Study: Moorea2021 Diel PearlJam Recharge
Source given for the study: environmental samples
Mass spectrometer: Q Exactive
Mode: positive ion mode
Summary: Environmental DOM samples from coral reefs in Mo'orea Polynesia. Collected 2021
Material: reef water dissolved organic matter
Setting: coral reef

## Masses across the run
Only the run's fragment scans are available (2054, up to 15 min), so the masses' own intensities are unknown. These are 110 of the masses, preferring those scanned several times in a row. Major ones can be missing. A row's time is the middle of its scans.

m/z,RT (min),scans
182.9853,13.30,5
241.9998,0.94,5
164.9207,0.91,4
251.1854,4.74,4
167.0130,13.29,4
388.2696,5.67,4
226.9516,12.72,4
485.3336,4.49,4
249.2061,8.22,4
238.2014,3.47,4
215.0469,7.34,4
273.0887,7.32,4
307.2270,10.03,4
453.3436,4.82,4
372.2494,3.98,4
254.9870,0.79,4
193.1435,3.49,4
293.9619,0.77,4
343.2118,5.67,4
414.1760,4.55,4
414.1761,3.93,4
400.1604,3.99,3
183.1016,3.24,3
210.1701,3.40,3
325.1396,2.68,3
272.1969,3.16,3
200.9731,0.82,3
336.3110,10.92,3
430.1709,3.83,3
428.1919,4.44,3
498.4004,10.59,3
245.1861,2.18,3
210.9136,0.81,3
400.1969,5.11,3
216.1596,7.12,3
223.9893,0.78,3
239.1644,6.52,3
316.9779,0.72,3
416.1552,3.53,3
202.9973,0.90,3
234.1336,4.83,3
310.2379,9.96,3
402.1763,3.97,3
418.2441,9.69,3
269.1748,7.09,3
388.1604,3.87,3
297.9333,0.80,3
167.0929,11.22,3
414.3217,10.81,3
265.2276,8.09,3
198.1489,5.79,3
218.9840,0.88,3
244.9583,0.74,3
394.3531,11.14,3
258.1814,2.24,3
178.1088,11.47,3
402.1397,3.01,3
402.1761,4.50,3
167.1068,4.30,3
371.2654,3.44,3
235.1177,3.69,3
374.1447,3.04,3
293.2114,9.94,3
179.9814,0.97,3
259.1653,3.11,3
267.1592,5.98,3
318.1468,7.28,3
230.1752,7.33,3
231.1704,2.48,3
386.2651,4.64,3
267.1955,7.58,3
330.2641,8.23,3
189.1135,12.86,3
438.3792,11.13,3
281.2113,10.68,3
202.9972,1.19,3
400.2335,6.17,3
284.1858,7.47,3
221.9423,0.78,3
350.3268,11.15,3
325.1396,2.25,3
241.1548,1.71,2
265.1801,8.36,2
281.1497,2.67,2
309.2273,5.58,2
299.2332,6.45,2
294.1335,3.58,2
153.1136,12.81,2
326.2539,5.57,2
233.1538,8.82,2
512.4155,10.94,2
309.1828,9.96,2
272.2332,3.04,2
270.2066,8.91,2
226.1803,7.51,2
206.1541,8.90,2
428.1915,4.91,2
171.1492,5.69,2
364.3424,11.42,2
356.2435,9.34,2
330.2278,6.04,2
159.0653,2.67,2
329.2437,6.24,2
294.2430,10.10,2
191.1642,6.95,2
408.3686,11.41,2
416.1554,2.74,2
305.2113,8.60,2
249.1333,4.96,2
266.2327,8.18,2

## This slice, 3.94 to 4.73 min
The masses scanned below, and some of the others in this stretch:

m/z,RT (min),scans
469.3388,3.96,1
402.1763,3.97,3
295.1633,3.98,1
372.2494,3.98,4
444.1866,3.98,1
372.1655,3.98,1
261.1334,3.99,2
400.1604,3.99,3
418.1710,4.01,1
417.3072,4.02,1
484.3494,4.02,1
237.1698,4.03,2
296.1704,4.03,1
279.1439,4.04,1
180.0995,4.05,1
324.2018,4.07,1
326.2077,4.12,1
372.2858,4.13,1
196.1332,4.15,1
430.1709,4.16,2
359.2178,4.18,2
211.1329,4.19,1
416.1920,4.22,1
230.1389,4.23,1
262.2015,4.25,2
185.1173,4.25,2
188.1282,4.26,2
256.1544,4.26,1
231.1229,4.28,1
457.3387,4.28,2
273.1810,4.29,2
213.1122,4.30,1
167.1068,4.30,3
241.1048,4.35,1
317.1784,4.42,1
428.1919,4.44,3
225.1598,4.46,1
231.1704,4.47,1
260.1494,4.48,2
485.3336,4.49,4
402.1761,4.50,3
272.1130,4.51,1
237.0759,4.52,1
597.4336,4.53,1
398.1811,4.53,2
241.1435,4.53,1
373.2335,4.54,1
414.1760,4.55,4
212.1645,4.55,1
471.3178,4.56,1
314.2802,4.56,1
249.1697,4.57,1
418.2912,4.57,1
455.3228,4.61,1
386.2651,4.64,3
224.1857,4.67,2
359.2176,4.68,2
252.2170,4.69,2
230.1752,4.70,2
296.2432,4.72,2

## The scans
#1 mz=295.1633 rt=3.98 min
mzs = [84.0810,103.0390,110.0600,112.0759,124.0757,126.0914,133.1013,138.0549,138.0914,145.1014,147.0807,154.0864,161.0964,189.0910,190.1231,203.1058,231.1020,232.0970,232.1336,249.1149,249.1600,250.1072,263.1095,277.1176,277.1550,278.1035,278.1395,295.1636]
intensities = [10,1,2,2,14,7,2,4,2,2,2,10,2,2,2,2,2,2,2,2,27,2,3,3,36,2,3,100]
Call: Tentative composition C13H24N2NaO4+. This ion alone may not settle the call.

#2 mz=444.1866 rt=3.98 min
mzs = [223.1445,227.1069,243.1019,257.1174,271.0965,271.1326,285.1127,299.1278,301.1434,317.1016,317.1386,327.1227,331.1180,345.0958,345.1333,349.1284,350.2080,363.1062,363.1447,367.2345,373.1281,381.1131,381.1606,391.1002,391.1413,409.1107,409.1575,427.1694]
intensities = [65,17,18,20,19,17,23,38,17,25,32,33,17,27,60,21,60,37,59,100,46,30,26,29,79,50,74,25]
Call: Ion formula C20H30NO10+; adduct and structure open. This scan alone may not settle the call.

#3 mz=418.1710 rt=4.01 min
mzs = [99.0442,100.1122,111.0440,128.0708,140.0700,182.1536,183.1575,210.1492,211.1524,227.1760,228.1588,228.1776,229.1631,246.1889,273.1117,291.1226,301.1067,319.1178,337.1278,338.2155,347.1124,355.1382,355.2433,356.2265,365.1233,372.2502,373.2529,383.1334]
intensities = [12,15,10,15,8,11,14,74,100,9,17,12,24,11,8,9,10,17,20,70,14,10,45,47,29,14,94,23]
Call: Ion formula C18H28NO10+; adduct and structure open. Some main peaks are unassigned, so the spectrum may be mixed.

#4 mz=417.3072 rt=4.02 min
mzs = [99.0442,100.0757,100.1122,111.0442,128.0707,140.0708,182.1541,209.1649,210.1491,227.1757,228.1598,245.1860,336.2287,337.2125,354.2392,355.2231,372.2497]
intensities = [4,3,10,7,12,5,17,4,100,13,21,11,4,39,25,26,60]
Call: Tentative composition C20H41N4O5+. This scan alone may not settle the call.
Fragment ions: m/z 99.0442 C5H7O2+; m/z 100.1122 C6H14N+; m/z 111.0442 C6H7O2+; m/z 128.0707 C6H10NO2+; m/z 140.0708 C7H10NO2+; m/z 182.1541 C11H20NO+; m/z 209.1649 C12H21N2O+; m/z 210.1491 C12H20NO2+; m/z 227.1757 C12H23N2O2+ (C8H18N2O3 lost); m/z 228.1598 C12H22NO3+ (C8H19N3O2 lost); m/z 245.1860 C12H25N2O3+ (C8H16N2O2 lost); m/z 336.2287 C18H30N3O3+; m/z 354.2392 C18H32N3O4+; m/z 372.2497 C18H34N3O5+ (C2H7N lost)

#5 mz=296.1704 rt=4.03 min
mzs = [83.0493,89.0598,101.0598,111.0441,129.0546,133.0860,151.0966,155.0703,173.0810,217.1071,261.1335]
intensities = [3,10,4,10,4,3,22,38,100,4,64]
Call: Ion formula C12H26NO7+; adduct and structure open.
Fragment ions: m/z 89.0598 C4H9O2+; m/z 111.0441 C6H7O2+; m/z 129.0546 C6H9O3+; m/z 151.0966 C6H15O4+ (C6H11NO3 lost); m/z 155.0703 C8H11O3+; m/z 217.1071 C10H17O5+; m/z 261.1335 C12H21O6+ (H2O + NH3 lost)

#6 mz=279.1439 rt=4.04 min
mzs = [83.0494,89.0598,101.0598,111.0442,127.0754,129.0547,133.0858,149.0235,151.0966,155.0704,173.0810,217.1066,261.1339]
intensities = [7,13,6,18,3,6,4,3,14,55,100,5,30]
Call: [M+H]+ of C12H22O7; a weak lead is 6-[2-[2-(2-hydroxyethoxy)ethoxy]ethoxy]-6-oxohexanoic acid, O=C(O)CCCCC(=O)OCCOCCOCCO or something close to it.
Chance of each structure for C12H22O7 [M+H]+: 6-[2-[2-(2-hydroxyethoxy)ethoxy]ethoxy]-6-oxohexanoic acid, O=C(O)CCCCC(=O)OCCOCCOCCO, p=0.27; something else, p=0.73
Fragment ions: m/z 83.0494 C5H7O+ (C7H16O6 lost); m/z 89.0598 C4H9O2+ (C8H14O5 lost); m/z 101.0598 C5H9O2+ (C7H14O5 lost); m/z 111.0442 C6H7O2+; m/z 129.0547 C6H9O3+ (C6H14O4 lost); m/z 151.0966 C6H15O4+ (C6H8O3 lost); m/z 173.0810 C8H13O4+ (C4H10O3 lost); m/z 217.1066 C10H17O5+ (C2H6O2 lost); m/z 261.1339 C12H21O6+ (H2O lost)

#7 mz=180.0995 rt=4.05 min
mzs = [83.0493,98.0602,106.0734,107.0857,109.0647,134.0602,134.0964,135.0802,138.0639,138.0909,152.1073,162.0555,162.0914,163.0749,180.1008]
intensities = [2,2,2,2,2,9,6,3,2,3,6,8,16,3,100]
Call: Ion formula C8H15NNaO2+; adduct and structure open. This ion alone may not settle the call.

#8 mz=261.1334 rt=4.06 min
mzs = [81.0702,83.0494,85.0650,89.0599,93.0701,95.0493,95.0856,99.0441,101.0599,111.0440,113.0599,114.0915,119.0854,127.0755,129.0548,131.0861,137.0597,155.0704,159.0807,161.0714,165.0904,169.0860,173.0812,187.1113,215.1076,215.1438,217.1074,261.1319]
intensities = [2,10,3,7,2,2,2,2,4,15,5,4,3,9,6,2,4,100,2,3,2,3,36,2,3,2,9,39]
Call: Comes out with scan 6, and the two masses fit one molecule, C12H22O7, as [M+H]+ there and [M+H-H2O]+ here. Without that clue: Probably not a sample metabolite as such: magnesium adduct ion, MgC12H19N3O2+.

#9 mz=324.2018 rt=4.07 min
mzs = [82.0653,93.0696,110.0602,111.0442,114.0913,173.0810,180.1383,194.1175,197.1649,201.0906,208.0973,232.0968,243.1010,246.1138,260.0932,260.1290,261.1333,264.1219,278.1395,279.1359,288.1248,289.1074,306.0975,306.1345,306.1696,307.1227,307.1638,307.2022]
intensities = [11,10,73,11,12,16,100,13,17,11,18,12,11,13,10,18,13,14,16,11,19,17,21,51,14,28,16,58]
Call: Ion formula C14H30NO7+; adduct and structure open. This scan alone may not settle the call.

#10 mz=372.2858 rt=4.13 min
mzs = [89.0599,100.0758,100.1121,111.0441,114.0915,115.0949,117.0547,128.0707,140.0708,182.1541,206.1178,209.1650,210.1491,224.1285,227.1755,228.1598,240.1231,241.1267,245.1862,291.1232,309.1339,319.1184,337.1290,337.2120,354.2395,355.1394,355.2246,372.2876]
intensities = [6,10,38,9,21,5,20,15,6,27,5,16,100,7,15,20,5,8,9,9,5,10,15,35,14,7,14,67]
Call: Tentative composition C19H38N3O4+.
Fragment ions: m/z 100.0758 C5H10NO+; m/z 100.1121 C6H14N+; m/z 111.0441 C6H7O2+; m/z 114.0915 C6H12NO+; m/z 117.0547 C5H9O3+; m/z 128.0707 C6H10NO2+; m/z 140.0708 C7H10NO2+; m/z 182.1541 C11H20NO+ (C8H18N2O3 lost); m/z 209.1650 C12H21N2O+ (C7H17NO3 lost); m/z 210.1491 C12H20NO2+ (C7H18N2O2 lost); m/z 227.1755 C12H23N2O2+ (C7H15NO2 lost); m/z 228.1598 C12H22NO3+ (C7H16N2O lost); m/z 245.1862 C12H25N2O3+ (C7H13NO lost); m/z 372.2876 C19H38N3O4+ precursor

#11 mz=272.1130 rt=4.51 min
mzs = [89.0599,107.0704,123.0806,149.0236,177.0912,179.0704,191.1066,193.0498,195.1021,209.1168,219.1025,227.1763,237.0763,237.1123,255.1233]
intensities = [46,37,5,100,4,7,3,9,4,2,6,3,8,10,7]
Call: [M+NH4]+ of C12H14O6; best candidate, uncertain: 2-[2-(2-hydroxyethoxy)ethoxycarbonyl]benzoic acid, O=C(O)c1ccccc1C(=O)OCCOCCO.
Chance of each structure for C12H14O6 [M+NH4]+: 2-[2-(2-hydroxyethoxy)ethoxycarbonyl]benzoic acid, O=C(O)c1ccccc1C(=O)OCCOCCO, p=0.63; something else, p=0.37
Fragment ions: m/z 89.0599 C4H9O2+ (C8H9NO4 lost); m/z 107.0704 C4H11O3+ (C8H7NO3 lost); m/z 123.0806 C8H11O+ (C4H7NO5 lost); m/z 149.0236 C8H5O3+; m/z 179.0704 C10H11O3+ (C2H7NO3 lost); m/z 193.0498 C10H9O4+; m/z 195.1021 C11H15O3+ (CH3NO3 lost); m/z 237.0763 C12H13O5+ (H2O + NH3 lost)

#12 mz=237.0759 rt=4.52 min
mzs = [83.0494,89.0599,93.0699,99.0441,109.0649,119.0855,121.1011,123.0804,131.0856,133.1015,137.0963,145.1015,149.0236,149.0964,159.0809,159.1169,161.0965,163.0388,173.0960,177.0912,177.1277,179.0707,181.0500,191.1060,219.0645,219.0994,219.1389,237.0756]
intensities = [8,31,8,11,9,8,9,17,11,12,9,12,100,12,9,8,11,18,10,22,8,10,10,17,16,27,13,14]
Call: Comes out with scan 11, and together they fit one molecule, C12H14O6, as [M+NH4]+ there and [M+H-H2O]+ here. So this ion is probably C12H13O5+.
Fragment ions: m/z 83.0494 C5H7O+ (C7H6O4 lost); m/z 89.0599 C4H9O2+ (C8H4O3 lost); m/z 93.0699 C7H9+ (C5H4O5 lost); m/z 99.0441 C5H7O2+ (C7H6O3 lost); m/z 109.0649 C7H9O+ (C5H4O4 lost); m/z 119.0855 C9H11+ (C3H2O5 lost); m/z 121.1011 C9H13+ (C3O5 lost); m/z 123.0804 C8H11O+ (C4H2O4 lost); m/z 131.0856 C10H11+ (C2H2O5 lost); m/z 137.0963 C9H13O+ (C3O4 lost); m/z 149.0236 C8H5O3+ (C4H8O2 lost); m/z 149.0964 C10H13O+ (C2O4 lost); m/z 159.0809 C11H11O+ (CH2O4 lost); m/z 163.0388 C9H7O3+ (C3H6O2 lost); m/z 179.0707 C10H11O3+ (C2H2O2 lost); m/z 181.0500 C9H9O4+ (C3H4O lost); m/z 219.0645 C12H11O4+ (H2O lost); m/z 237.0756 C12H13O5+ precursor

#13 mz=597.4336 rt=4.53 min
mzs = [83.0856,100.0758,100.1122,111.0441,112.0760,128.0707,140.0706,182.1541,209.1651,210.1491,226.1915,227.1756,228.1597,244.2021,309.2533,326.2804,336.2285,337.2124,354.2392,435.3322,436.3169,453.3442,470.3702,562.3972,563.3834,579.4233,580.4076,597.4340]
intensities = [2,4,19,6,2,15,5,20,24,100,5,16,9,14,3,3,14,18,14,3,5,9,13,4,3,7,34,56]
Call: Ion C30H57N6O6+, likely [M+H]+ of C30H56N6O6; structure open. Likely class: Fatty Acyls.
Chance of each structure for C30H56N6O6 [M+H]+: NC(=O)CCCCC(=O)NCCCCCCNC(=O)CCCCC(=O)NCCCCCCNC(=O)CCCCC(N)=O (in silico), p=0.14; something else, p=0.86
Fragment ions: m/z 100.1122 C6H14N+; m/z 111.0441 C6H7O2+; m/z 128.0707 C6H10NO2+; m/z 140.0706 C7H10NO2+; m/z 182.1541 C11H20NO+; m/z 209.1651 C12H21N2O+; m/z 210.1491 C12H20NO2+; m/z 226.1915 C12H24N3O+; m/z 227.1756 C12H23N2O2+; m/z 228.1597 C12H22NO3+; m/z 244.2021 C12H26N3O2+; m/z 336.2285 C18H30N3O3+; m/z 337.2124 C18H29N2O4+; m/z 354.2392 C18H32N3O4+; m/z 436.3169 C24H42N3O4+ (C6H15N3O2 lost); m/z 453.3442 C24H45N4O4+ (C6H12N2O2 lost); m/z 470.3702 C24H48N5O4+ (C6H9NO2 lost); m/z 562.3972 C30H52N5O5+ (H2O + NH3 lost); m/z 579.4233 C30H55N6O5+ (H2O lost); m/z 580.4076 C30H54N5O6+ (NH3 lost); m/z 597.4340 C30H57N6O6+ precursor

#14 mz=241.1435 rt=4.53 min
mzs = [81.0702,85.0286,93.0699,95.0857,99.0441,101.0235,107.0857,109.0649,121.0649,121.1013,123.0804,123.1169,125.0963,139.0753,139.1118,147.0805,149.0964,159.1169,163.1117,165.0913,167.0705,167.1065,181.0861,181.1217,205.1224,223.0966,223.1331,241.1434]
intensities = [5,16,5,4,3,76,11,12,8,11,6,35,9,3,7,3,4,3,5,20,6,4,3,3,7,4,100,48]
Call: Ion C13H21O4+, likely [M+H]+ of C13H20O4; structure open.
Fragment ions: m/z 81.0702 C6H9+ (C7H12O4 lost); m/z 85.0286 C4H5O2+ (C9H16O2 lost); m/z 93.0699 C7H9+ (C6H12O4 lost); m/z 95.0857 C7H11+ (C6H10O4 lost); m/z 101.0235 C4H5O3+ (C9H16O lost); m/z 107.0857 C8H11+ (C5H10O4 lost); m/z 109.0649 C7H9O+ (C6H12O3 lost); m/z 121.0649 C8H9O+ (C5H12O3 lost); m/z 121.1013 C9H13+ (C4H8O4 lost); m/z 123.0804 C8H11O+ (C5H10O3 lost); m/z 123.1169 C9H15+ (C4H6O4 lost); m/z 125.0963 C8H13O+ (C5H8O3 lost); m/z 139.1118 C9H15O+ (C4H6O3 lost); m/z 149.0964 C10H13O+ (C3H8O3 lost); m/z 163.1117 C11H15O+ (C2H6O3 lost); m/z 165.0913 C10H13O2+ (C3H8O2 lost); m/z 167.0705 C9H11O3+ (C4H10O lost); m/z 167.1065 C10H15O2+ (C3H6O2 lost); m/z 205.1224 C13H17O2+ (2 H2O lost); m/z 223.1331 C13H19O3+ (H2O lost); m/z 241.1434 C13H21O4+ precursor

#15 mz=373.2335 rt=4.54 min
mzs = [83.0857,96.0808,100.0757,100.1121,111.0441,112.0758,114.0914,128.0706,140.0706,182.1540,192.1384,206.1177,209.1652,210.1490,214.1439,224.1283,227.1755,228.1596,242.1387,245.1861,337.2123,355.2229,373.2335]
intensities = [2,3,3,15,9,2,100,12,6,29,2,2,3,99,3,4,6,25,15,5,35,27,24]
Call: Ion formula C18H33N2O6+; adduct and structure open.
Fragment ions: m/z 100.1121 C6H14N+; m/z 111.0441 C6H7O2+; m/z 114.0914 C6H12NO+; m/z 128.0706 C6H10NO2+; m/z 140.0706 C7H10NO2+; m/z 182.1540 C11H20NO+ (C7H13NO5 lost); m/z 210.1490 C12H20NO2+ (C6H13NO4 lost); m/z 224.1283 C12H18NO3+ (C6H15NO3 lost); m/z 227.1755 C12H23N2O2+ (C6H10O4 lost); m/z 228.1596 C12H22NO3+ (C6H11NO3 lost); m/z 242.1387 C12H20NO4+ (C6H13NO2 lost); m/z 245.1861 C12H25N2O3+ (C6H8O3 lost); m/z 337.2123 C18H29N2O4+ (2 H2O lost); m/z 355.2229 C18H31N2O5+ (H2O lost); m/z 373.2335 C18H33N2O6+ precursor

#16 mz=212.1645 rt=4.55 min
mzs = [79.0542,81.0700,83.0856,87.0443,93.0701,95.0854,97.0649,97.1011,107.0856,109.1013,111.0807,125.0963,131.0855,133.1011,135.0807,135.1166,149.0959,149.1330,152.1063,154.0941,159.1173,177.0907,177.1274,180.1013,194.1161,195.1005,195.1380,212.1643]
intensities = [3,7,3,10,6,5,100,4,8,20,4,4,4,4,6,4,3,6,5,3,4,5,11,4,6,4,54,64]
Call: Ion formula C12H22NO2+; adduct and structure open.
Fragment ions: m/z 81.0700 C6H9+ (C6H13NO2 lost); m/z 87.0443 C4H7O2+ (C8H15N lost); m/z 93.0701 C7H9+ (C5H13NO2 lost); m/z 95.0854 C7H11+ (C5H11NO2 lost); m/z 97.0649 C6H9O+ (C6H13NO lost); m/z 107.0856 C8H11+ (C4H11NO2 lost); m/z 109.1013 C8H13+ (C4H9NO2 lost); m/z 111.0807 C7H11O+ (C5H11NO lost); m/z 125.0963 C8H13O+ (C4H9NO lost); m/z 133.1011 C10H13+; m/z 135.0807 C9H11O+; m/z 135.1166 C10H15+ (C2H7NO2 lost); m/z 149.1330 C11H17+ (CH5NO2 lost); m/z 152.1063 C9H14NO+ (C3H8O lost); m/z 159.1173 C12H15+ (2 H2O + NH3 lost); m/z 177.1274 C12H17O+ (H2O + NH3 lost); m/z 195.1380 C12H19O2+ (NH3 lost); m/z 212.1643 C12H22NO2+ precursor

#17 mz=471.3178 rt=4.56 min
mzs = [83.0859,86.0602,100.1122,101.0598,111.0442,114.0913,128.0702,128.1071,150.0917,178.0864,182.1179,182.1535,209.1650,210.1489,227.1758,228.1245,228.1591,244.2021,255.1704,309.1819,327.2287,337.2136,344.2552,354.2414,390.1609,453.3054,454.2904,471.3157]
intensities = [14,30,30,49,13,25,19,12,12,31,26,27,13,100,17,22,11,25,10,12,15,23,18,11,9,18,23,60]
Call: Ion C23H43N4O6+, likely [M+H]+ of C23H42N4O6; structure open.
Fragment ions: m/z 83.0859 C6H11+; m/z 86.0602 C4H8NO+; m/z 100.1122 C6H14N+; m/z 101.0598 C5H9O2+; m/z 111.0442 C6H7O2+; m/z 114.0913 C6H12NO+; m/z 128.0702 C6H10NO2+; m/z 128.1071 C7H14NO+; m/z 150.0917 C9H12NO+; m/z 178.0864 C10H12NO2+; m/z 182.1179 C10H16NO2+; m/z 182.1535 C11H20NO+; m/z 209.1650 C12H21N2O+; m/z 210.1489 C12H20NO2+; m/z 227.1758 C12H23N2O2+; m/z 228.1591 C12H22NO3+; m/z 244.2021 C12H26N3O2+; m/z 255.1704 C13H23N2O3+; m/z 309.1819 C16H25N2O4+ (C7H18N2O2 lost); m/z 327.2287 C17H31N2O4+ (C6H12N2O2 lost); m/z 337.2136 C18H29N2O4+ (C5H14N2O2 lost); m/z 344.2552 C17H34N3O4+ (C6H9NO2 lost); m/z 454.2904 C23H40N3O6+ (NH3 lost); m/z 471.3157 C23H43N4O6+ precursor

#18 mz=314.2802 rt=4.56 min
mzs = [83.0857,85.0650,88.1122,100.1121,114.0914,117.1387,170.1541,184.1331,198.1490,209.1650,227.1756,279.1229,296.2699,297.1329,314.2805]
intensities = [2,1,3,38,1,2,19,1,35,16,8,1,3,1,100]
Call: Ion C17H36N3O2+, likely [M+H]+ of C17H35N3O2; structure open.
Chance of each structure for C17H35N3O2 [M+H]+: CCCCCNC(=O)CCCCC(=O)NCCCCCCN (in silico), p=0.20; something else, p=0.80
Fragment ions: m/z 83.0857 C6H11+; m/z 88.1122 C5H14N+; m/z 100.1121 C6H14N+; m/z 117.1387 C6H17N2+ (C11H19NO2 lost); m/z 170.1541 C10H20NO+ (C7H16N2O lost); m/z 198.1490 C11H20NO2+ (C6H16N2 lost); m/z 227.1756 C12H23N2O2+ (C5H13N lost); m/z 296.2699 C17H34N3O+ (H2O lost); m/z 314.2805 C17H36N3O2+ precursor

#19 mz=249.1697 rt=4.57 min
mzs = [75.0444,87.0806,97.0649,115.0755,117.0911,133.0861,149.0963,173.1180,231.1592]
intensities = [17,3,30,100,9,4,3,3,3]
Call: Ion C12H25O5+, likely [M+H]+ of C12H24O5; structure open.
Fragment ions: m/z 75.0444 C3H7O2+ (C9H18O3 lost); m/z 97.0649 C6H9O+; m/z 115.0755 C6H11O2+ (C6H14O3 lost); m/z 117.0911 C6H13O2+ (C6H12O3 lost)

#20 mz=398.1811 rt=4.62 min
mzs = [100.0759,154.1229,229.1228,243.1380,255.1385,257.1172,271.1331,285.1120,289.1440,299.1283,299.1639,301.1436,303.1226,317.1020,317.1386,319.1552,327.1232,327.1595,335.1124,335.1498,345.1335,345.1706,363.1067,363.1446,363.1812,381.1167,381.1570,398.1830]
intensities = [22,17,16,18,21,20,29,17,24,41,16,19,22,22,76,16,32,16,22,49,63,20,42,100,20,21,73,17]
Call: Ion formula C19H28NO8+; adduct and structure open.
Fragment ions: m/z 154.1229 C9H16NO+; m/z 229.1228 C15H17O2+ (C4H11NO6 lost); m/z 243.1380 C16H19O2+ (C3H9NO6 lost); m/z 255.1385 C17H19O2+; m/z 257.1172 C16H17O3+; m/z 271.1331 C17H19O3+; m/z 285.1120 C17H17O4+; m/z 289.1440 C17H21O4+ (C2H7NO4 lost); m/z 299.1283 C18H19O4+; m/z 301.1436 C18H21O4+; m/z 303.1226 C17H19O5+; m/z 317.1020 C17H17O6+; m/z 317.1386 C18H21O5+; m/z 319.1552 C18H23O5+ (CH5NO3 lost); m/z 327.1232 C19H19O5+; m/z 335.1124 C17H19O7+; m/z 335.1498 C18H23O6+ (CH5NO2 lost); m/z 345.1335 C19H21O6+ (2 H2O + NH3 lost); m/z 363.1446 C19H23O7+ (H2O + NH3 lost); m/z 398.1830 C19H28NO8+ precursor

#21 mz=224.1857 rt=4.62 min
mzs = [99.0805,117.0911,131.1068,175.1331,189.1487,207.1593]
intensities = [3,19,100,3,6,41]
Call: Ion C10H26NO4+, likely [M+NH4]+ of C10H22O4; structure open.
Chance of each structure for C10H22O4 [M+NH4]+: COCC(C)OCC(C)OCC(C)O, p=0.08; 3-[3-(3-methoxypropoxy)propoxy]propan-1-ol, COCCCOCCCOCCCO, p=0.07; 1-[1-(2-methoxypropoxy)propan-2-yloxy]propan-2-ol, COC(C)COCC(C)OCC(C)O, p=0.07; 1-[2-(2-methoxypropoxy)propoxy]propan-2-ol, COC(C)COC(C)COCC(C)O, p=0.03; something else, p=0.75
Fragment ions: m/z 117.0911 C6H13O2+; m/z 131.1068 C7H15O2+; m/z 189.1487 C10H21O3+ (H2O + NH3 lost); m/z 207.1593 C10H23O4+ (NH3 lost)

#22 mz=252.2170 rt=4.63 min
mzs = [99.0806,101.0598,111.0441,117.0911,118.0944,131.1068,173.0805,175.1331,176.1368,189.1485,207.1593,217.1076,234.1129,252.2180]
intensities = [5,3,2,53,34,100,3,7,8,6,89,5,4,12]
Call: Ion C12H30NO4+, likely [M+NH4]+ of C12H26O4; structure open.
Fragment ions: m/z 99.0806 C6H11O+; m/z 117.0911 C6H13O2+; m/z 131.1068 C7H15O2+; m/z 175.1331 C9H19O3+; m/z 189.1485 C10H21O3+; m/z 207.1593 C10H23O4+ (C2H7N lost); m/z 252.2180 C12H30NO4+ precursor

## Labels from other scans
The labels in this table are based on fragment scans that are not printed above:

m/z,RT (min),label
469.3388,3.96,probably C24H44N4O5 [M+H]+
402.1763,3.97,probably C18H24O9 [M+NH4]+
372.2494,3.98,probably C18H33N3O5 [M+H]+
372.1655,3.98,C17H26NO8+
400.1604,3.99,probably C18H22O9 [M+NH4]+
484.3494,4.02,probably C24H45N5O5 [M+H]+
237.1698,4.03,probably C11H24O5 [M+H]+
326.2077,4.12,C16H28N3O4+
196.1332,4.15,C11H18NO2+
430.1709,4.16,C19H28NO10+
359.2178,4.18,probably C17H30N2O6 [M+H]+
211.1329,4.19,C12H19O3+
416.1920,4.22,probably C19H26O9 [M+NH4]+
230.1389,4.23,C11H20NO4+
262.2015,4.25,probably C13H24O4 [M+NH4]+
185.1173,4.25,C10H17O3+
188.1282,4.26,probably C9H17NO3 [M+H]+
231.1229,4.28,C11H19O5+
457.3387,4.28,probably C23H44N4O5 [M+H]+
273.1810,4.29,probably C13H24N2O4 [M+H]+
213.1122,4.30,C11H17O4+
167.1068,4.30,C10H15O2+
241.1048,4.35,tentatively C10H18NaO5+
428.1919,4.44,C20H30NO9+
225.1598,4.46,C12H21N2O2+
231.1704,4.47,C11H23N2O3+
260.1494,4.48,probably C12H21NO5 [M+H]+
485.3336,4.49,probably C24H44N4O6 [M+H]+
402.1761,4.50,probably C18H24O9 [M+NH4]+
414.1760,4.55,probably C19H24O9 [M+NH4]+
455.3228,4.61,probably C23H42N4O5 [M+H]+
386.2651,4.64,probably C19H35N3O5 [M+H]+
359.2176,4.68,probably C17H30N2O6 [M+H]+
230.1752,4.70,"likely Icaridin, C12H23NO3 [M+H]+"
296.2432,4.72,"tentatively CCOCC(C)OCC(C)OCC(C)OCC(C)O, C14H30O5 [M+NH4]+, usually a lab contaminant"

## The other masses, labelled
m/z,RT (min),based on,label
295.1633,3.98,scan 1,tentatively C13H24N2NaO4+
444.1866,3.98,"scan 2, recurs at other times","probably C20H30NO10+ (perhaps background, or a peak's tail)"
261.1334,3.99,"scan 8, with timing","probably [M+H-H2O]+ of the molecule that gives 279.1439 (C12H22O7), usually a lab contaminant"
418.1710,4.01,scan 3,probably C18H28NO10+ (the spectrum may be mixed)
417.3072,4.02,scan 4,tentatively C20H41N4O5+
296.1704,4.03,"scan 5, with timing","probably [M+NH4]+ of the molecule that gives 279.1439 (C12H22O7), usually a lab contaminant"
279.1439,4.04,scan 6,"tentatively 6-[2-[2-(2-hydroxyethoxy)ethoxy]ethoxy]-6-oxohexanoic acid or an isomer, C12H22O7 [M+H]+, usually a lab contaminant"
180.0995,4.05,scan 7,probably C8H15NNaO2+
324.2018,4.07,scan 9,probably C14H30NO7+
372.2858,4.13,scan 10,tentatively C19H38N3O4+
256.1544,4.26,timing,probably [M+H-NH3]+ of the molecule that gives 273.1810 (C13H24N2O4)
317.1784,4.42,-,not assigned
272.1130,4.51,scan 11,"tentatively 2-[2-(2-hydroxyethoxy)ethoxycarbonyl]benzoic acid, C12H14O6 [M+NH4]+, usually a lab contaminant"
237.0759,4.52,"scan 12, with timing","probably [M+H-H2O]+ of the molecule that gives 272.1130 (C12H14O6), usually a lab contaminant"
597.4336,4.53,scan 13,probably C30H56N6O6 [M+H]+
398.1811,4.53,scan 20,C19H28NO8+
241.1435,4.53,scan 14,probably C13H20O4 [M+H]+
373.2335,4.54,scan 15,C18H33N2O6+
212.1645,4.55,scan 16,C12H22NO2+
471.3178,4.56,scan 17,probably C23H42N4O6 [M+H]+
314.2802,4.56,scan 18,probably C17H35N3O2 [M+H]+
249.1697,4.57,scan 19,probably C12H24O5 [M+H]+
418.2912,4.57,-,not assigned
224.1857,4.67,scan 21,probably C10H22O4 [M+NH4]+
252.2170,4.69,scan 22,probably C12H26O4 [M+NH4]+

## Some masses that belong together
- At 4.04 min, 3 masses probably come from one molecule, tentatively 6-[2-[2-(2-hydroxyethoxy)ethoxy]ethoxy]-6-oxohexanoic acid or an isomer (C12H22O7), usually a lab contaminant: 279.1439 [M+H]+, 296.1704 [M+NH4]+ and 261.1334 [M+H-H2O]+.
- At 4.29 min, 2 masses probably come from one molecule, C13H24N2O4: 273.1810 [M+H]+ and 256.1544 [M+H-NH3]+.
- At 4.51 min, 2 masses probably come from one molecule, tentatively 2-[2-(2-hydroxyethoxy)ethoxycarbonyl]benzoic acid (C12H14O6), usually a lab contaminant: 272.1130 [M+NH4]+ and 237.0759 [M+H-H2O]+.